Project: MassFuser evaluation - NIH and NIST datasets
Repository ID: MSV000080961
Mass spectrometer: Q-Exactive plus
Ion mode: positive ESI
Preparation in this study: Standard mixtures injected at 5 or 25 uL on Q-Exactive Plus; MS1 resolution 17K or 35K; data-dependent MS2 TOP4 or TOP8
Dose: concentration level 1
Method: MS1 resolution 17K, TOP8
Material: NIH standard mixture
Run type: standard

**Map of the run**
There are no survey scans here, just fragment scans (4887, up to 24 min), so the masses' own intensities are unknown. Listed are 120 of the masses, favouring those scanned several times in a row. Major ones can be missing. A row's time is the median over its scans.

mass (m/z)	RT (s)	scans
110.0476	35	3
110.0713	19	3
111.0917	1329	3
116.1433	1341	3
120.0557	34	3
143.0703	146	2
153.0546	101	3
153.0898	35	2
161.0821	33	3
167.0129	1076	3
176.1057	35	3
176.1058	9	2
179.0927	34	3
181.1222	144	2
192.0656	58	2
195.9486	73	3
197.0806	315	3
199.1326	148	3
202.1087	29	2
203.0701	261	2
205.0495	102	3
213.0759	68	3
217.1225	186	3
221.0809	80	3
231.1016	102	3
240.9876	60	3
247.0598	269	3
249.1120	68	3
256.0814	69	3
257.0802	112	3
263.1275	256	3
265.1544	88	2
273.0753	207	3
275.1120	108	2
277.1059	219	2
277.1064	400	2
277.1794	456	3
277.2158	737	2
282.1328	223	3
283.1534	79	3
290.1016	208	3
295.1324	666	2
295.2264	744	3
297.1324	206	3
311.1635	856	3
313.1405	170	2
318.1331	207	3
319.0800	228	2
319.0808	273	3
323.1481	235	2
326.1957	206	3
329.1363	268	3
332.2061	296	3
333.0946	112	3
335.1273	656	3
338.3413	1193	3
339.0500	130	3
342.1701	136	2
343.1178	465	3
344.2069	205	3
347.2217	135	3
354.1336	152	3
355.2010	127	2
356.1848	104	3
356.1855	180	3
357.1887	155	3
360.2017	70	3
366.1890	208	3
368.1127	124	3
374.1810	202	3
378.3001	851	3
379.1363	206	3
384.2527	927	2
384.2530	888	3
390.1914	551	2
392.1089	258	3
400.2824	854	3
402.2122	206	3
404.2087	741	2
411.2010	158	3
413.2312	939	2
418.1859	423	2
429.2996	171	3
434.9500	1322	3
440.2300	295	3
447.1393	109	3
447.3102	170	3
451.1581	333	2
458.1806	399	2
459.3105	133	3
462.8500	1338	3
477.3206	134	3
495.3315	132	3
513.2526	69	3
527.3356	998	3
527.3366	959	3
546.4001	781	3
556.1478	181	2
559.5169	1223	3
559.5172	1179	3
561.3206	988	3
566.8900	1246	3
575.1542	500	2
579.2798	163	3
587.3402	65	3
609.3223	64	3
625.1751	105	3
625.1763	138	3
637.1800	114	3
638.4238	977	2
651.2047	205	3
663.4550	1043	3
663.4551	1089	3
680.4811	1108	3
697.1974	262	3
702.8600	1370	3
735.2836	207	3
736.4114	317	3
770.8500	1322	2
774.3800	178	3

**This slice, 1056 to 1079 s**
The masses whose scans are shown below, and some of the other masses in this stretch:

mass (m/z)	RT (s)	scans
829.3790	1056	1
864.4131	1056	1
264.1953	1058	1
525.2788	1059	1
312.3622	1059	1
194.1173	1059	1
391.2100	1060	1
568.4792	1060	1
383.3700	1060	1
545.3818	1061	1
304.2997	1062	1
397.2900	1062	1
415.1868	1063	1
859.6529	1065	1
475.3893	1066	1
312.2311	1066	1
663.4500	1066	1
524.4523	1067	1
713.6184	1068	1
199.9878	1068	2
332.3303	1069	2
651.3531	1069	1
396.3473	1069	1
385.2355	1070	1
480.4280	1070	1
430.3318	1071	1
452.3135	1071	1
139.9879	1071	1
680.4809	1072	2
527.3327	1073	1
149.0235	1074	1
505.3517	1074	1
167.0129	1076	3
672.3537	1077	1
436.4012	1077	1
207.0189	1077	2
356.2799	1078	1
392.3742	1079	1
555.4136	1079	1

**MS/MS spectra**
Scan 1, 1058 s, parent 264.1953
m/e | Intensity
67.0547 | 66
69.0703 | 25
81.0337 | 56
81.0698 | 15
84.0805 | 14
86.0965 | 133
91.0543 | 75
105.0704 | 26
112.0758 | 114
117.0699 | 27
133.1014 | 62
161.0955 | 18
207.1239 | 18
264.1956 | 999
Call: A weak lead: FA 11:3;O amide of piperidine, C16H25NO2, [M+H]+. Confidence 0.52.
Peaks:
  m/z 264.1956 C16H26NO2+ precursor
  m/z 161.0955 C11H13O+
  m/z 133.1014 C10H13+
  m/z 117.0699 C9H9+
  m/z 112.0758 C6H10NO+
  m/z 105.0704 C8H9+
  m/z 91.0543 C7H7+
  m/z 86.0965 C5H12N+
  m/z 84.0805 C5H10N+
  m/z 81.0698 C6H9+
  m/z 81.0337 C5H5O+
  m/z 69.0703 C5H9+
  m/z 67.0547 C5H7+

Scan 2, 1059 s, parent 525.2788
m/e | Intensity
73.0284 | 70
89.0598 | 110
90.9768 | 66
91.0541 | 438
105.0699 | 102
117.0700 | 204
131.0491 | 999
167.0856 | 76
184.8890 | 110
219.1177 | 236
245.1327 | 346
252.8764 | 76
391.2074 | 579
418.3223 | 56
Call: Small ions: 117.0700 C9H9+, 105.0699 C8H9+, 91.0541 C7H7+, 89.0598 C4H9O2+, 73.0284 C3H5O2+. Commonly read as 91.0541 (benzyl or tropylium), though other structures fit. Formula candidates: C26H41N2O9+ 0.10. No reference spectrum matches.

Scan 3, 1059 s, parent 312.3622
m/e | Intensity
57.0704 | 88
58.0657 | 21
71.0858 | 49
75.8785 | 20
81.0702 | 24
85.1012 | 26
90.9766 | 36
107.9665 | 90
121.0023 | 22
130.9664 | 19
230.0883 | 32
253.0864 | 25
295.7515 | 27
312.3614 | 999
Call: Small ions: 85.1012 C6H13+, 81.0702 C6H9+, 71.0858 C5H11+, 58.0657 C3H8N+, 57.0704 C4H9+. Formula: undetermined. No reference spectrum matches.

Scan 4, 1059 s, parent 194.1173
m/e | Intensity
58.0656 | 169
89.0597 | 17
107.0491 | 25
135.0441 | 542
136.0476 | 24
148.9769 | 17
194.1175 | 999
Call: [M]+ of C11H16NO2; best candidate, uncertain: (4-carboxyphenyl)methyl-trimethylazanium, C[N+](C)(C)Cc1ccc(C(=O)O)cc1. Confidence 0.58.
Ranked candidates for C11H16NO2 [M]+:
  (4-carboxyphenyl)methyl-trimethylazanium, C[N+](C)(C)Cc1ccc(C(=O)O)cc1 0.58
  (3-carboxyphenyl)methyl-trimethylazanium, C[N+](C)(C)Cc1cccc(C(=O)O)c1 0.06
  something else 0.36
Peaks:
  m/z 194.1175 C11H16NO2+ precursor
  m/z 135.0441 C8H7O2+ loss of C3H9N
  m/z 107.0491 C7H7O+ loss of C4H9NO
  m/z 58.0656 C3H8N+

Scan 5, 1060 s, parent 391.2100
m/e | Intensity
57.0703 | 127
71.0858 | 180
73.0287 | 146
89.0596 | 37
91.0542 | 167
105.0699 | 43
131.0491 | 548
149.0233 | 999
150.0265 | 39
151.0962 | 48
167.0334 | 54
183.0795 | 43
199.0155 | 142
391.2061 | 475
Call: Small ions: 91.0542 C7H7+, 73.0287 C3H5O2+, 71.0858 C5H11+, 57.0703 C4H9+. Commonly read as 91.0542 (benzyl or tropylium), though other structures fit. Formula candidates: C20H32NaO6+ 0.08. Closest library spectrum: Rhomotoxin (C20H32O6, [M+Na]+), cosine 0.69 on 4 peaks; too weak to name it.

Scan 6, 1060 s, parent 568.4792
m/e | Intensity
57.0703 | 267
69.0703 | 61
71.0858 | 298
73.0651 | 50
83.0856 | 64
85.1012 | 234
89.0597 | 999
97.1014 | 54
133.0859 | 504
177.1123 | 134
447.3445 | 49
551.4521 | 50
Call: [M+NH4]+ of C30H62O8; a weak lead is CCCCCCCCCCCCCCCCOCCOCCOCCOCCOCCOCCOCCO or something close to it. Confidence 0.66. Likely class: Organooxygen compounds.
Peaks:
  m/z 551.4521 C30H63O8+ loss of NH3
  m/z 97.1014 C7H13+
  m/z 85.1012 C6H13+
  m/z 83.0856 C6H11+
  m/z 73.0651 C4H9O+
  m/z 71.0858 C5H11+
  m/z 69.0703 C5H9+
  m/z 57.0703 C4H9+

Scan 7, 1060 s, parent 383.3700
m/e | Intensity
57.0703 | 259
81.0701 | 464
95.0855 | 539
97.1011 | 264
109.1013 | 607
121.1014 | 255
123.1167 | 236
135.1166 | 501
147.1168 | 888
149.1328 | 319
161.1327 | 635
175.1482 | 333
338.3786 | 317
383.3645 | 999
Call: Small ions: 161.1327 C12H17+, 149.1328 C11H17+, 147.1168 C11H15+, 135.1166 C10H15+, 123.1167 C9H15+, 121.1014 C9H13+, 109.1013 C8H13+, 97.1011 C7H13+, 95.0855 C7H11+, 81.0701 C6H9+, 57.0703 C4H9+. Formula candidates: C25H51S+ 0.26. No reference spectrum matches.

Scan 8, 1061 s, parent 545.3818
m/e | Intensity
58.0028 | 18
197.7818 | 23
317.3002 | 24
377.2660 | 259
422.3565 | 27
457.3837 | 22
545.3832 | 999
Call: Ion formula probably C31H54NaO6+. Confidence 0.71.
Peaks:
  m/z 545.3832 C31H54NaO6+ precursor
  m/z 422.3565 C30H46O+•
  m/z 377.2660 C21H38NaO4+

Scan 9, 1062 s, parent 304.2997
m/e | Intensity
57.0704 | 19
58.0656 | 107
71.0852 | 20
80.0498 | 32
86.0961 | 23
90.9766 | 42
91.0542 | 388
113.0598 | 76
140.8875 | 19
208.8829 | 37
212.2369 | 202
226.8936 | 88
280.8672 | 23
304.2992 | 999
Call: [M]+ of C21H38N: Benzododecinium, CCCCCCCCCCCC[N+](C)(C)Cc1ccccc1, or an isomer much like it. Confidence 0.96. Likely class: Benzene and substituted derivatives.
Peaks:
  m/z 304.2992 C21H38N+ precursor
  m/z 212.2369 C14H30N+ loss of C7H8
  m/z 91.0542 C7H7+
  m/z 86.0961 C5H12N+
  m/z 80.0498 C5H6N+
  m/z 71.0852 C5H11+
  m/z 58.0656 C3H8N+
  m/z 57.0704 C4H9+

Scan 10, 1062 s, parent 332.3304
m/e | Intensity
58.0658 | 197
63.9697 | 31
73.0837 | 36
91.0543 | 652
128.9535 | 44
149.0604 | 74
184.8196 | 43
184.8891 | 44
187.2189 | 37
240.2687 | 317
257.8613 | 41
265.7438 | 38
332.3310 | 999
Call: Likely Benzyl-dimethyl-tetradecylammonium, CCCCCCCCCCCCCC[N+](C)(C)Cc1ccccc1 or a close isomer (C23H42N, [M]+). Confidence 0.78. Likely class: Benzene and substituted derivatives. This scan alone may not settle the call.
Peaks:
  m/z 332.3310 C23H42N+ precursor
  m/z 240.2687 C16H34N+ loss of C7H8
  m/z 91.0543 C7H7+
  m/z 58.0658 C3H8N+

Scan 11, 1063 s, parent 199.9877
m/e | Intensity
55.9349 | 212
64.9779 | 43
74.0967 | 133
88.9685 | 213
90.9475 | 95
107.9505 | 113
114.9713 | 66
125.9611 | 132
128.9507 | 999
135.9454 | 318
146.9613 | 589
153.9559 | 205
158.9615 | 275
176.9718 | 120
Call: Likely inorganic or metal-containing ion. Confidence 0.80.

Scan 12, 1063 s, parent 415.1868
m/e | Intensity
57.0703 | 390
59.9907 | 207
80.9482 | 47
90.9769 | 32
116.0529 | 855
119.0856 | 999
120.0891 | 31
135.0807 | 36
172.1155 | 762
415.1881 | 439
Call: Ion formula probably C18H36N2NaOS3+. This ion alone may not settle the call. Confidence 0.63.
Peaks:
  m/z 415.1881 C18H36N2NaOS3+ precursor
  m/z 172.1155 C9H18NS+
  m/z 119.0856 C9H11+
  m/z 116.0529 C5H10NS+
  m/z 59.9907 CH2NS+
  m/z 57.0703 C4H9+

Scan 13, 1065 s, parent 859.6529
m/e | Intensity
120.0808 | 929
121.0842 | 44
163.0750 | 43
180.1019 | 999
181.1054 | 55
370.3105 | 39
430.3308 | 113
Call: A weak lead: FA 18:1 amide of phenylalanine, C27H43NO3, [2M+H]+. This ion alone may not settle the call. Confidence 0.64.
Peaks:
  m/z 430.3308 C27H44NO3+
  m/z 180.1019 C10H14NO2+
  m/z 163.0750 C10H11O2+
  m/z 120.0808 C8H10N+

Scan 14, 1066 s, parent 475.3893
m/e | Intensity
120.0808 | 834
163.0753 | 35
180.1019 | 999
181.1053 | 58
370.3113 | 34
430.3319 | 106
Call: A weak lead: FA 20:1 amide of phenylalanine, C29H47NO3, [M+NH4]+. Confidence 0.65.
Peaks:
  m/z 430.3319 C27H44NO3+ loss of C2H7N
  m/z 180.1019 C10H14NO2+
  m/z 120.0808 C8H10N+

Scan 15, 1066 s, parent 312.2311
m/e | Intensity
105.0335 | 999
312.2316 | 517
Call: Formula candidates: C21H30NO+ 0.61. Top candidate: [M+H]+ of C21H29NO. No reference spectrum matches.

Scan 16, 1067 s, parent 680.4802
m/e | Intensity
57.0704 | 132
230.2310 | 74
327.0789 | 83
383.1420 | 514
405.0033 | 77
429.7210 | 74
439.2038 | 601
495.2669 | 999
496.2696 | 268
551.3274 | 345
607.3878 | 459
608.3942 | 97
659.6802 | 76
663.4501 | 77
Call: Likely Tris(2,4-di-tert-butylphenyl)phosphate, CC(C)(C)c1ccc(OP(=O)(Oc2ccc(C(C)(C)C)cc2C(C)(C)C)Oc2ccc(C(C)(C)C)cc2C(C)(C)C)c(C(C)(C)C)c1 (C42H63O4P, [M+NH4]+). Confidence 0.83. Likely class: Organic phosphoric acids and derivatives.
Ranked candidates for C42H63O4P [M+NH4]+:
  Tris(2,4-di-tert-butylphenyl)phosphate, CC(C)(C)c1ccc(OP(=O)(Oc2ccc(C(C)(C)C)cc2C(C)(C)C)Oc2ccc(C(C)(C)C)cc2C(C)(C)C)c(C(C)(C)C)c1 0.83
  something else 0.17
Peaks:
  m/z 663.4501 C42H64O4P+ loss of NH3
  m/z 607.3878 C38H56O4P+ loss of C4H11N
  m/z 551.3274 C34H48O4P+
  m/z 495.2669 C30H40O4P+
  m/z 439.2038 C26H32O4P+
  m/z 383.1420 C22H24O4P+
  m/z 57.0704 C4H9+ (piece *C(C)(C)C)

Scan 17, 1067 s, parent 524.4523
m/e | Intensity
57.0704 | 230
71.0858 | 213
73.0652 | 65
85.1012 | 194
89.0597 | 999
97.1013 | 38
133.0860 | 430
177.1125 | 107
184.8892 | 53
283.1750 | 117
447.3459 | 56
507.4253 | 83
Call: [M+NH4]+ of C28H58O7; a weak lead is CCCCCCCCCCCCCCCCOCCOCCOCCOCCOCCOCCO or something close to it. Confidence 0.66. Likely class: Organooxygen compounds.
Peaks:
  m/z 507.4253 C28H59O7+ loss of NH3
  m/z 283.1750 C12H27O7+
  m/z 85.1012 C6H13+
  m/z 73.0652 C4H9O+
  m/z 71.0858 C5H11+
  m/z 57.0704 C4H9+

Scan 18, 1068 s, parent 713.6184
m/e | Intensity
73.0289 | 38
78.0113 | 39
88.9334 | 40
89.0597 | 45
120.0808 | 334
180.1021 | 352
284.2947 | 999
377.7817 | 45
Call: Formula candidates: C45H81N2O4+ 0.54. If C45H81N2O4+: fragments: 284.2947 C18H38NO+, 180.1021 C10H14NO2+, 120.0808 C8H10N+. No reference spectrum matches.

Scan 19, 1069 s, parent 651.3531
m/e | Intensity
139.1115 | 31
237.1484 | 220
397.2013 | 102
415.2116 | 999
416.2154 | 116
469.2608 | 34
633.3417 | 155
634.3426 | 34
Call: Ion C38H51O9+, likely [M+H]+ of C38H50O9; structure open. Confidence 0.99. Likely class: Benzopyrans.
Ranked candidates for C38H50O9 [M+H]+:
  CC(C)C(=O)c1c(O)c(C(C2=C(O)C(C)(C)C(=O)C(C)(C)C2=O)C(C)C)c(O)c2c1OC1=C(C(=O)C(C)(C)C(=O)C1(C)C)C2C(C)C 0.46
  CC(C)C(=O)c1c(O)c2c(c3c1OC1(O)C(C(=O)C(C)(C)C(=O)C1(C)C)C3C(C)C)OC1=C(C(=O)C(C)(C)C(=O)C1(C)C)C2C(C)C 0.04
  something else 0.50
Peaks:
  m/z 633.3417 C38H49O8+ loss of H2O
  m/z 415.2116 C24H31O6+
  m/z 397.2013 C24H29O5+
  m/z 237.1484 C14H21O3+

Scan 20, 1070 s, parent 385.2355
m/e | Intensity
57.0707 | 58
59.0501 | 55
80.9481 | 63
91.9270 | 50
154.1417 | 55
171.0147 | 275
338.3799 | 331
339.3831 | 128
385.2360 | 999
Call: Ion formula C22H34NaO4+; adduct and structure open. This ion alone may not settle the call.

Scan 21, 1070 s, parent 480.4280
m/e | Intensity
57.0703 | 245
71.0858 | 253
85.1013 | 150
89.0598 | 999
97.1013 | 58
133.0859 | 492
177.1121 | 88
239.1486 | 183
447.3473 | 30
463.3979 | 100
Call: Ion C26H58NO6+, likely [M+NH4]+ of C26H54O6; structure open. Confidence 0.99. Likely class: Organooxygen compounds.
Ranked candidates for C26H54O6 [M+NH4]+:
  2-[2-[2-[2-(2-hexadecoxyethoxy)ethoxy]ethoxy]ethoxy]ethanol, CCCCCCCCCCCCCCCCOCCOCCOCCOCCOCCO 0.48
  something else 0.52
Peaks:
  m/z 463.3979 C26H55O6+ loss of NH3
  m/z 239.1486 C10H23O6+
  m/z 97.1013 C7H13+
  m/z 85.1013 C6H13+
  m/z 71.0858 C5H11+
  m/z 57.0703 C4H9+

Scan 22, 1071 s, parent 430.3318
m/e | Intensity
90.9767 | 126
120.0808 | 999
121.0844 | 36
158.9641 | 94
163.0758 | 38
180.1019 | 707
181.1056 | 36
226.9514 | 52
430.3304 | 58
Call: Ion C27H44NO3+, likely [M+H]+ of C27H43NO3; structure open. Confidence 0.92. Likely class: Carboxylic acids and derivatives.
Peaks:
  m/z 430.3304 C27H44NO3+ precursor
  m/z 180.1019 C10H14NO2+
  m/z 120.0808 C8H10N+

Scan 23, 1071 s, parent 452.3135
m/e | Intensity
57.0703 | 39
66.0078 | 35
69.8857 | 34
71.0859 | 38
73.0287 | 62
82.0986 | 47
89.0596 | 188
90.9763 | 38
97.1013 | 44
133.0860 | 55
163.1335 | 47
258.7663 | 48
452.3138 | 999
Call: Appears at about the same time as scan 22, and together they fit one molecule, C27H43NO3, as [M+H]+ there and [M+Na]+ here. Probably FA 18:1 amide of phenylalanine, C27H43NO3, as [M+Na]+. This ion alone may not settle the call. Confidence 0.86.
Peaks:
  m/z 452.3138 C27H43NNaO3+ precursor
  m/z 163.1335 C8H19O3+
  m/z 97.1013 C7H13+
  m/z 73.0287 C3H5O2+
  m/z 71.0859 C5H11+
  m/z 57.0703 C4H9+

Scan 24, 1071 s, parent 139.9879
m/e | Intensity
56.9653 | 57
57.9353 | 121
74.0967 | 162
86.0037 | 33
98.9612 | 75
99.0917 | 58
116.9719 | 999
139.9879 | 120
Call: Likely nickel adduct ion: NiC4H6N2+. Confidence 0.60.

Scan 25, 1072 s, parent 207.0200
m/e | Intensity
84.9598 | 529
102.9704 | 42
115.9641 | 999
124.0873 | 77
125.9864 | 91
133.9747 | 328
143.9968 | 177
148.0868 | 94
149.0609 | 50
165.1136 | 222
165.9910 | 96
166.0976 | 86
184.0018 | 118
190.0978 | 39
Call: Likely inorganic or metal-containing ion. Confidence 0.80.

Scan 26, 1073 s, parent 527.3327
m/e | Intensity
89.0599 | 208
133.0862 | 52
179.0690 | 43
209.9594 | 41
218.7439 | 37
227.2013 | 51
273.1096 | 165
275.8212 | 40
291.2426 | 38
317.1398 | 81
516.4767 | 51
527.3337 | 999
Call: Small ions: 133.0862 C6H13O3+, 89.0599 C4H9O2+. Commonly read as 133.0862 (polyethylene glycol unit), 89.0599 (polyethylene glycol unit), though other structures fit. Formula: undetermined. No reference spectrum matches.

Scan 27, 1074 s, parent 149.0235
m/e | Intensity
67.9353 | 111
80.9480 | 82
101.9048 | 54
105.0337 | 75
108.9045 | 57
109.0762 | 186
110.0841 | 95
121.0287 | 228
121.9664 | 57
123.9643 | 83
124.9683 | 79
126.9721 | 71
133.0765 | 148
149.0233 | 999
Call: Ion formula probably C8H5O3+.

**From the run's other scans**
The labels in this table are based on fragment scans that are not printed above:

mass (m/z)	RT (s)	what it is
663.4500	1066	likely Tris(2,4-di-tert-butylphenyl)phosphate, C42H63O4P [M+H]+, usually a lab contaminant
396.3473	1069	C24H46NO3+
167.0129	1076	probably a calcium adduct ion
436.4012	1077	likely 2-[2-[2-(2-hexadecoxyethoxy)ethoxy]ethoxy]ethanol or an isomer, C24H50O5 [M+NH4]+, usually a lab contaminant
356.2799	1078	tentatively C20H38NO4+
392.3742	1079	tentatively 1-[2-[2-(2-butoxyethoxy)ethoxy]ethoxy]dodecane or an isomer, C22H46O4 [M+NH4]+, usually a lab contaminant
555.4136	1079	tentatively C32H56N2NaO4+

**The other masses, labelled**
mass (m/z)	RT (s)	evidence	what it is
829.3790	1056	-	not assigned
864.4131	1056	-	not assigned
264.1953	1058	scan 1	tentatively FA 11:3;O amide of piperidine, C16H25NO2 [M+H]+
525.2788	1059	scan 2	not assigned
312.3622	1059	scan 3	not assigned
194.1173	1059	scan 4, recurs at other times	tentatively (4-carboxyphenyl)methyl-trimethylazanium, C11H16NO2 [M]+, usually a lab contaminant (perhaps background, or a peak's tail)
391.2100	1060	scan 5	not assigned
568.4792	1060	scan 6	tentatively CCCCCCCCCCCCCCCCOCCOCCOCCOCCOCCOCCOCCO or an isomer, C30H62O8 [M+NH4]+, usually a lab contaminant
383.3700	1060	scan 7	not assigned
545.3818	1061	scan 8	tentatively C31H54NaO6+
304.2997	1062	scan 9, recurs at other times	Benzododecinium or an isomer, C21H38N [M]+, usually a lab contaminant (perhaps background, or a peak's tail)
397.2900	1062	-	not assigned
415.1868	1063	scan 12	tentatively C18H36N2NaOS3+
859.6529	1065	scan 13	tentatively FA 18:1 amide of phenylalanine, C27H43NO3 [2M+H]+
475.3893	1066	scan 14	tentatively FA 20:1 amide of phenylalanine, C29H47NO3 [M+NH4]+
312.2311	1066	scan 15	not assigned
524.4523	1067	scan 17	tentatively CCCCCCCCCCCCCCCCOCCOCCOCCOCCOCCOCCO or an isomer, C28H58O7 [M+NH4]+, usually a lab contaminant
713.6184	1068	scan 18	not assigned
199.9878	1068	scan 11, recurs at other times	probably an inorganic or metal-containing ion (perhaps background, or a peak's tail)
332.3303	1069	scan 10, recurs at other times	likely Benzyl-dimethyl-tetradecylammonium or an isomer, C23H42N [M]+, usually a lab contaminant (perhaps background, or a peak's tail)
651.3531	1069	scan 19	probably C38H50O9 [M+H]+
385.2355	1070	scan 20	probably C22H34NaO4+
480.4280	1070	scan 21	probably C26H54O6 [M+NH4]+
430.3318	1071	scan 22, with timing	probably [M+H]+ of the molecule that gives 452.3135 (likely FA 18:1 amide of phenylalanine)
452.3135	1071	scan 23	likely FA 18:1 amide of phenylalanine, C27H43NO3 [M+Na]+
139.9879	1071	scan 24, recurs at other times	probably a nickel adduct ion (perhaps background, or a peak's tail)
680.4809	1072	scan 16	likely Tris(2,4-di-tert-butylphenyl)phosphate, C42H63O4P [M+NH4]+, usually a lab contaminant
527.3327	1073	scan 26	not assigned
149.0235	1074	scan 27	tentatively C8H5O3+
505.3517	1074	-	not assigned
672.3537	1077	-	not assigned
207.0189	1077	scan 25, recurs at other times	probably an inorganic or metal-containing ion (perhaps background, or a peak's tail)

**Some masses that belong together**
- At 1071 s, 2 masses probably come from one molecule, likely FA 18:1 amide of phenylalanine (C27H43NO3): 452.3135 [M+Na]+ and 430.3318 [M+H]+.